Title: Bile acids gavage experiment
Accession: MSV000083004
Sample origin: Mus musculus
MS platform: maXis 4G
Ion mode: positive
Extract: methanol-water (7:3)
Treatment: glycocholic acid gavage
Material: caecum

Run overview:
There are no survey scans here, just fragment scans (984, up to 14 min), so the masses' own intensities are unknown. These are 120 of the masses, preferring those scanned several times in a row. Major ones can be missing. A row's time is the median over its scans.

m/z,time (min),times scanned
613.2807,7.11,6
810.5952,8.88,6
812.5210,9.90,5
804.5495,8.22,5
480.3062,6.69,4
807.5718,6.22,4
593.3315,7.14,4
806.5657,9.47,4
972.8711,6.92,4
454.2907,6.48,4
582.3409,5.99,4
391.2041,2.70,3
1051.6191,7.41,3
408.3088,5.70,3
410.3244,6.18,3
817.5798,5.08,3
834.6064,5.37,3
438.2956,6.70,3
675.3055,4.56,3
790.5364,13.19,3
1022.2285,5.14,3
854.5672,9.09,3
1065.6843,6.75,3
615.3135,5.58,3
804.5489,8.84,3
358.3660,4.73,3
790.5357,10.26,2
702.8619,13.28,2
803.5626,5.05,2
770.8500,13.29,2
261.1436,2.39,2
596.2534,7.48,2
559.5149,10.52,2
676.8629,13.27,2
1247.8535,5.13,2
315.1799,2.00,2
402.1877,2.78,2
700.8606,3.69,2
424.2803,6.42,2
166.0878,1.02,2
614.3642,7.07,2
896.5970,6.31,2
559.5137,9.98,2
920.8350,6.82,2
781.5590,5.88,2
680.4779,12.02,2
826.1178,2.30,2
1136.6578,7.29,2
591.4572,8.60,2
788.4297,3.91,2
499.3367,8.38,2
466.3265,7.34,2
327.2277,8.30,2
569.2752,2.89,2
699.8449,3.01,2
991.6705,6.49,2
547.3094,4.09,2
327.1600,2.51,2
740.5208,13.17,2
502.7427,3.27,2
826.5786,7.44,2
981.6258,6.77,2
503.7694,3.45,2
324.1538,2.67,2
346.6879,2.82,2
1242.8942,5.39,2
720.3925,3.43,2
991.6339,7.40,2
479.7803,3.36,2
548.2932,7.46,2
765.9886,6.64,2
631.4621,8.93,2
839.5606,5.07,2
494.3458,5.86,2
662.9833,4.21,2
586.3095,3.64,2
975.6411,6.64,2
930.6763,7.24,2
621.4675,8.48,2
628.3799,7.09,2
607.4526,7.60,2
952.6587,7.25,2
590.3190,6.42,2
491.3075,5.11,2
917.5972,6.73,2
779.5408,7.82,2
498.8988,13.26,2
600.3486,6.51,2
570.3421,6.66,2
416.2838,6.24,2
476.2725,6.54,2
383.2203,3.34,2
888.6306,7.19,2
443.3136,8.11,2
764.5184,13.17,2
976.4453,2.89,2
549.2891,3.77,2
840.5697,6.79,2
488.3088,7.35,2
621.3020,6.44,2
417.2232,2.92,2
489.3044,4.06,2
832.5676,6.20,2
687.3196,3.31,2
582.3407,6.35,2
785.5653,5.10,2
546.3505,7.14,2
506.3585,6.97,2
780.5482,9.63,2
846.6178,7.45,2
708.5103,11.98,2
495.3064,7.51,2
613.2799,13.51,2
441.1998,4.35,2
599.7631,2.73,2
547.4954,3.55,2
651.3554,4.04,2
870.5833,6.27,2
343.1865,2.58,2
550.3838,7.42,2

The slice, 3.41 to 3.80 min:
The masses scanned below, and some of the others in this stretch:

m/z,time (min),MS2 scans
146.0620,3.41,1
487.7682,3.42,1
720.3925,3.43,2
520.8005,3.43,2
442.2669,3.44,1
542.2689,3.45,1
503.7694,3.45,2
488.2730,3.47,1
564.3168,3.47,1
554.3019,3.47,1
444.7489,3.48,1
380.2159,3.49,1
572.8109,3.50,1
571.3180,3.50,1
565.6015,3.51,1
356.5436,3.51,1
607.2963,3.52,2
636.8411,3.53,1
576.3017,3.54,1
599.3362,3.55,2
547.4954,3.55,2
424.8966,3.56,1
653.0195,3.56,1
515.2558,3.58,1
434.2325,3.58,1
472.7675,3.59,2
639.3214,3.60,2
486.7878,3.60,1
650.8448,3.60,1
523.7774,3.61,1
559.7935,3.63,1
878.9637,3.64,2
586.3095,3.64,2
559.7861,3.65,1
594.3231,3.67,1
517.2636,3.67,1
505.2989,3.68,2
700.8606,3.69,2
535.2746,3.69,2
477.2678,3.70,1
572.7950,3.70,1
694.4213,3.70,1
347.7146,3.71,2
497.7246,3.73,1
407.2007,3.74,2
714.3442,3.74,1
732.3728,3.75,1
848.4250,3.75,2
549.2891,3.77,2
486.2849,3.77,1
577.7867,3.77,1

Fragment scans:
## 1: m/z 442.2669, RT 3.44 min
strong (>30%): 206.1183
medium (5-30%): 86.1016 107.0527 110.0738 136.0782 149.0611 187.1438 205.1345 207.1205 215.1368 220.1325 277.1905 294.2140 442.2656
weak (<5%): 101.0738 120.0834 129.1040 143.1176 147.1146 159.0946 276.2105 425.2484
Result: Best ion formula, uncertain: C25H36N3O4+. This scan alone may not settle the call.
Fragment ions: 143.1176 C7H15N2O+; 187.1438 C9H19N2O2+; 205.1345 C12H17N2O+; 206.1183 C12H16NO2+; 220.1325 C13H18NO2+; 277.1905 C16H25N2O2+; 442.2656 precursor

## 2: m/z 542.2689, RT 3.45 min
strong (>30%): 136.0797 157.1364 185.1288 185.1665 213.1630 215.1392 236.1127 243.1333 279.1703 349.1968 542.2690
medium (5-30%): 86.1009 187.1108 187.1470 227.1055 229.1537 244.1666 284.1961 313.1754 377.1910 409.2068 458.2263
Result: Likely formula C25H39N3O10 ([M+H]+, ion C25H40N3O10+). This scan alone may not settle the call.
Possible structures for C25H39N3O10 [M+H]+ (probability): CC(C)CC(NC(=O)C(NCC(=O)C(O)C(O)C(O)CO)C(C)O)C(=O)NC(Cc1ccccc1)C(=O)O (in silico) (0.15); none of these (0.85)
Fragment ions: 185.1288 C9H17N2O2+; 187.1108 C11H13N3+•; 213.1630 C16H21+; 215.1392 C10H19N2O3+; 227.1055 C13H13N3O+•; 236.1127 C9H18NO6+; 243.1333 C11H19N2O4+; 244.1666 C11H22N3O3+; 279.1703 C15H23N2O3+; 284.1961 C14H26N3O3+; 313.1754 C15H25N2O5+; 349.1968 C15H29N2O7+; 377.1910 C16H29N2O8+; 409.2068 C18H33O10+; 458.2263 C21H34N2O9+•; 542.2690 precursor

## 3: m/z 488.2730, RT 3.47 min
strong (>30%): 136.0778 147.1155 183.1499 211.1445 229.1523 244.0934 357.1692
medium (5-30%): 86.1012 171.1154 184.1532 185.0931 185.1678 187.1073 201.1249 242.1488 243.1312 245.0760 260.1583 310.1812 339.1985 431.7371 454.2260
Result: Best ion formula, uncertain: C26H38N3O6+.

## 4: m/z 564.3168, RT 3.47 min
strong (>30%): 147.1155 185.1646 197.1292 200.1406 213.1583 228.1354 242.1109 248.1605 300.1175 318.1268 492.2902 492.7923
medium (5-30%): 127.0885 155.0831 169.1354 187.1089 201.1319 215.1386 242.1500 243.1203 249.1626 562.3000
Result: Unassigned.

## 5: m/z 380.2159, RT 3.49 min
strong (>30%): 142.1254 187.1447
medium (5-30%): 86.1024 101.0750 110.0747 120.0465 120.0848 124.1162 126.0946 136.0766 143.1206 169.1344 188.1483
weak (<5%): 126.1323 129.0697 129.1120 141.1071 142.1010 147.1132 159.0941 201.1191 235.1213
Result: Likely formula C19H29N3O5 ([M+H]+, ion C19H30N3O5+). Some main peaks are unassigned, so the spectrum may be mixed.

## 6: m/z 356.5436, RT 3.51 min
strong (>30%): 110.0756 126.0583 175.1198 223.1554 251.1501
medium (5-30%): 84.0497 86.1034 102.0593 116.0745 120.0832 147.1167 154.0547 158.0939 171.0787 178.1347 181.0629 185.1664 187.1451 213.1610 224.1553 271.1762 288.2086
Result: Small ions: 147.1167 C11H15+.

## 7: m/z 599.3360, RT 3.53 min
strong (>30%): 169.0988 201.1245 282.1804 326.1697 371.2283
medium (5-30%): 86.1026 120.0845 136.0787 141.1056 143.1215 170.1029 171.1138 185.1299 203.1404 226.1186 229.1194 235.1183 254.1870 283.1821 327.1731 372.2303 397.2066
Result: Likely formula C27H46N6O9 ([M+H]+, ion C27H47N6O9+). Class: Polypeptides.
Fragment ions: 171.1138 C8H15N2O2+; 201.1245 C9H17N2O3+; 203.1404 C9H19N2O3+; 226.1186 C10H16N3O3+; 254.1870 C13H24N3O2+

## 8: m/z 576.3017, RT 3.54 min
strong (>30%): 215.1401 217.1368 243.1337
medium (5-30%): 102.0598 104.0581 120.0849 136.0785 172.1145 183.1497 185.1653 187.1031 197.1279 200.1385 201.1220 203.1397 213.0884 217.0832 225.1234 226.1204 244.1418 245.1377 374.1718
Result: Likely formula C25H45N5O8S ([M+H]+, ion C25H46N5O8S+). This scan alone may not settle the call.
Fragment ions: 120.0849 C5H14NS+; 136.0785 C5H14NOS+; 183.1497 C10H19N2O+; 185.1653 C10H21N2O+; 197.1279 C10H17N2O2+; 203.1397 C9H19N2O3+; 213.0884 C9H13N2O4+; 215.1401 C10H19N2O3+; 217.0832 C8H13N2O5+; 217.1368 C10H21N2OS+; 225.1234 C11H17N2O3+; 226.1204 C12H18O4+•; 243.1337 C11H19N2O4+; 374.1718 C11H28N5O7S+

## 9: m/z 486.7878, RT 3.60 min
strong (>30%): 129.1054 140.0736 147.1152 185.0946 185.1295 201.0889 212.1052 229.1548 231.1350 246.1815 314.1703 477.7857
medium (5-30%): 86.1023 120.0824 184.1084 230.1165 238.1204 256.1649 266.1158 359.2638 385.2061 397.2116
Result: Not annotated.

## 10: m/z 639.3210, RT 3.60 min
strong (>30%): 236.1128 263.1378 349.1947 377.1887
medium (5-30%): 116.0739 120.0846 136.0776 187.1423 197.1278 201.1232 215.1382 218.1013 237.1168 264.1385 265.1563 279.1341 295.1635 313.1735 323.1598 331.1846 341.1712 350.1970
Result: Likely formula C30H46N4O11 ([M+H]+, ion C30H47N4O11+). Class: Carboxylic acids and derivatives.
Possible structures for C30H46N4O11 [M+H]+ (probability): CC(C)CC(NC(=O)C(NCC(=O)C(O)C(O)C(O)CO)C(C)O)C(=O)NC(Cc1ccccc1)C(=O)N1CCCC1C(=O)O (in silico) (0.09); CCC(C)C(NC(=O)C(NCC(=O)C(O)C(O)C(O)CO)C(C)O)C(=O)NC(Cc1ccccc1)C(=O)N1CCCC1C(=O)O (in silico) (0.09); none of these (0.82)
Fragment ions: 197.1278 C10H17N2O2+; 201.1232 C9H17N2O3+; 215.1382 C10H19N2O3+; 236.1128 C9H18NO6+; 265.1563 C14H21N2O3+; 279.1341 C14H19N2O4+; 323.1598 C16H23N2O5+; 331.1846 C10H27N4O8+; 341.1712 C16H25N2O6+; 349.1947 C27H25+; 377.1887 C11H29N4O10+

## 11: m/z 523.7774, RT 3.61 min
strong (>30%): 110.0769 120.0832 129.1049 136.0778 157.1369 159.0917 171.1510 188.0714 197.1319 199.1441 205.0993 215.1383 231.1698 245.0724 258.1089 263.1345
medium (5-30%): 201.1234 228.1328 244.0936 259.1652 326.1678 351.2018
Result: Small ions: 159.0917 C10H11N2+. Commonly read as 159.0917 (tryptophan immonium), though other structures fit.

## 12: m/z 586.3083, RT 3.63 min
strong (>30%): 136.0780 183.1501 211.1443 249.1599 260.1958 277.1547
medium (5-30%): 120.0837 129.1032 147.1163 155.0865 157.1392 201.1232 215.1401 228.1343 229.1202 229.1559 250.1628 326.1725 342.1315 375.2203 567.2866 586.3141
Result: Small ions: 155.0865 C12H11+, 147.1163 C11H15+, 129.1032 C6H13N2O+.

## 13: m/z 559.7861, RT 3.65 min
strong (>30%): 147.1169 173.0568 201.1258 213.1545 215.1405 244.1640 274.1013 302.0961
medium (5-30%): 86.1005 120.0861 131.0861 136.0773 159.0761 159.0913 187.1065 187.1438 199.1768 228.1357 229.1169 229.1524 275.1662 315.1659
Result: Small ions: 159.0913 C10H11N2+, 159.0761 C6H11N2O3+, 147.1169 C11H15+, 131.0861 C10H11+. Commonly read as 159.0913 (tryptophan immonium), though other structures fit.

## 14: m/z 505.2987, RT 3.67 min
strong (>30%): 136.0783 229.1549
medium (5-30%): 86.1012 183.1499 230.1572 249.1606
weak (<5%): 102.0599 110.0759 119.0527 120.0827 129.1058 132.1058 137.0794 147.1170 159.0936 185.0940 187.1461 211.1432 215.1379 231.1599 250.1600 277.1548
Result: Best ion formula, uncertain: C26H41N4O6+. This scan alone may not settle the call.
Fragment ions: 183.1499 C10H19N2O+; 229.1549 C11H21N2O3+; 249.1606 C14H21N2O2+

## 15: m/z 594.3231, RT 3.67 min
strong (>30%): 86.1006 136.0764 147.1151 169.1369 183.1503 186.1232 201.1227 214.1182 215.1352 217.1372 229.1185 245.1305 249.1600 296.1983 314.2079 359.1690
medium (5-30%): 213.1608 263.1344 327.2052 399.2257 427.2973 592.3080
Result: Small ions: 136.0764 C8H10NO+. Commonly read as 136.0764 (tyrosine immonium), though other structures fit.

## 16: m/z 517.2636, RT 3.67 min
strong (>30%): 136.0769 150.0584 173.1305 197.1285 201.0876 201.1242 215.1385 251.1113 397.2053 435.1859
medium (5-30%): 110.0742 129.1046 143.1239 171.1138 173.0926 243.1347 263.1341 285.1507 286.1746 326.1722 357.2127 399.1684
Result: Best ion formula, uncertain: C26H37N4O7+. This ion alone may not settle the call.
Fragment ions: 136.0769 C8H10NO+; 171.1138 C8H15N2O2+; 173.0926 C7H13N2O3+; 197.1285 C10H17N2O2+; 201.0876 C8H13N2O4+; 201.1242 C9H17N2O3+; 215.1385 C10H19N2O3+; 243.1347 C11H19N2O4+; 263.1341 C9H19N4O5+; 326.1722 C15H24N3O5+; 357.2127 C16H29N4O5+; 435.1859 C20H27N4O7+ (loss of C6H10)

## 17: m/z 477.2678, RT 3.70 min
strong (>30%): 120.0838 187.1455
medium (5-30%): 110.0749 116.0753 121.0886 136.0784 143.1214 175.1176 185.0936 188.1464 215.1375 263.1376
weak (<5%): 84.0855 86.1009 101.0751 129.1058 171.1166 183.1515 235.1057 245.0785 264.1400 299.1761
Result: Ion formula C24H37N4O6+; adduct and structure open. This scan alone may not settle the call.

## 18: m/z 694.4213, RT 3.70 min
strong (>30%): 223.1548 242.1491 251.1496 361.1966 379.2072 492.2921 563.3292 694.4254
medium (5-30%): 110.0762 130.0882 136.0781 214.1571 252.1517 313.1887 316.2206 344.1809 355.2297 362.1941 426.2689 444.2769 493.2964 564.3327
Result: Likely formula C32H55N9O8 ([M+H]+, ion C32H56N9O8+).
Fragment ions: 316.2206 C11H26N9O2+; 355.2297 C12H31N6O6+; 426.2689 C15H36N7O7+; 563.3292 C26H43N8O6+; 694.4254 precursor

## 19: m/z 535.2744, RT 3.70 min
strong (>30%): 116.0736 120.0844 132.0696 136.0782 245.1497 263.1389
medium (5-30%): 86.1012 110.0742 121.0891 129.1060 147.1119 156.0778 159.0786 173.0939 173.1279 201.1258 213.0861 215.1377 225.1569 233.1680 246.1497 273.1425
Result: Best ion formula, uncertain: C26H39N4O8+.

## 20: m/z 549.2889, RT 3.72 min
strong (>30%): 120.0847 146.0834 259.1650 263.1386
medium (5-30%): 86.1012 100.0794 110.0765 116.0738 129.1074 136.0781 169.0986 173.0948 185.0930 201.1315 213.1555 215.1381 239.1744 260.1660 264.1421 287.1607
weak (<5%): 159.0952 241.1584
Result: Best ion formula, uncertain: C27H41N4O8+.
Fragment ions: 146.0834 C9H10N2+•; 185.0930 C8H13N2O3+; 241.1584 C17H21O+; 259.1650 C12H23N2O4+; 263.1386 C14H19N2O3+; 287.1607 C13H23N2O5+

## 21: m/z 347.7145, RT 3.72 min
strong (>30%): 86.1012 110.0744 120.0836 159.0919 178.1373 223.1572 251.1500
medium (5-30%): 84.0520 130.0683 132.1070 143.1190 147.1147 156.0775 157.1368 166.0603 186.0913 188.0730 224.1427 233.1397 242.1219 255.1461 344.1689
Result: Unassigned.

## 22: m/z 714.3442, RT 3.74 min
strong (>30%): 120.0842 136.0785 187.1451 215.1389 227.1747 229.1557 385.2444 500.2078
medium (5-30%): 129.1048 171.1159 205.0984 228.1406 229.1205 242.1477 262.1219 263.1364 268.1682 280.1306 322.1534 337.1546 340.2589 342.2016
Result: Likely formula C34H47N7O10 ([M+H]+, ion C34H48N7O10+). This scan alone may not settle the call.
Fragment ions: 187.1451 C9H19N2O2+; 205.0984 C11H13N2O2+; 215.1389 C10H19N2O3+; 229.1205 C11H13N6+; 229.1557 C11H21N2O3+; 242.1477 C9H18N6O2+•; 263.1364 C9H19N4O5+; 337.1546 C20H21N2O3+; 340.2589 C18H34N3O3+

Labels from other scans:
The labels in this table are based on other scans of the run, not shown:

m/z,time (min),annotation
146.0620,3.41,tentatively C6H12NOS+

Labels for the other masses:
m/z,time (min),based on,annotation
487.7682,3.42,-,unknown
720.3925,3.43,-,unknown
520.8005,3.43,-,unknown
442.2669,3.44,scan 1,tentatively C25H36N3O4+
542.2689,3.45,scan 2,probably C25H39N3O10 [M+H]+
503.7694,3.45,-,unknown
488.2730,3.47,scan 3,tentatively C26H38N3O6+
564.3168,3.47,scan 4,unknown
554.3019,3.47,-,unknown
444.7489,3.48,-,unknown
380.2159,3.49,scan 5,probably C19H29N3O5 [M+H]+ (the spectrum may be mixed)
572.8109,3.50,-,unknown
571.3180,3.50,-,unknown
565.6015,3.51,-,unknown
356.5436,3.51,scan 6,unknown
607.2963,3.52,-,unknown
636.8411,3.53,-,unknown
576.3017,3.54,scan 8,probably C25H45N5O8S [M+H]+
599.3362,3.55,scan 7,probably C27H46N6O9 [M+H]+
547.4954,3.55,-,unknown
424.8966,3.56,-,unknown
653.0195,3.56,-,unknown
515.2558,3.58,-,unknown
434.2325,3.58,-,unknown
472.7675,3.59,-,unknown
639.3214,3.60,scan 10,probably C30H46N4O11 [M+H]+
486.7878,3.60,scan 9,unknown
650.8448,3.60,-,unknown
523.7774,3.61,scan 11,unknown
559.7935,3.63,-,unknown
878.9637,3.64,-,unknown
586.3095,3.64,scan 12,unknown
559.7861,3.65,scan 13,unknown
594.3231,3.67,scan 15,unknown
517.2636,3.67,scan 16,tentatively C26H37N4O7+
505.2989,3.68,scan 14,tentatively C26H41N4O6+
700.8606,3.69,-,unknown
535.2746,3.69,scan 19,tentatively C26H39N4O8+
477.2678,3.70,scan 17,probably C24H37N4O6+
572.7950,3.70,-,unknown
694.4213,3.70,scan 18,probably C32H55N9O8 [M+H]+
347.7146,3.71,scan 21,unknown
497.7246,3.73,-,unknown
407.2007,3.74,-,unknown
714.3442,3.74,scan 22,probably C34H47N7O10 [M+H]+
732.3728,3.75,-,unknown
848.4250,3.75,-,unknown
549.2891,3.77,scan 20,tentatively C27H41N4O8+
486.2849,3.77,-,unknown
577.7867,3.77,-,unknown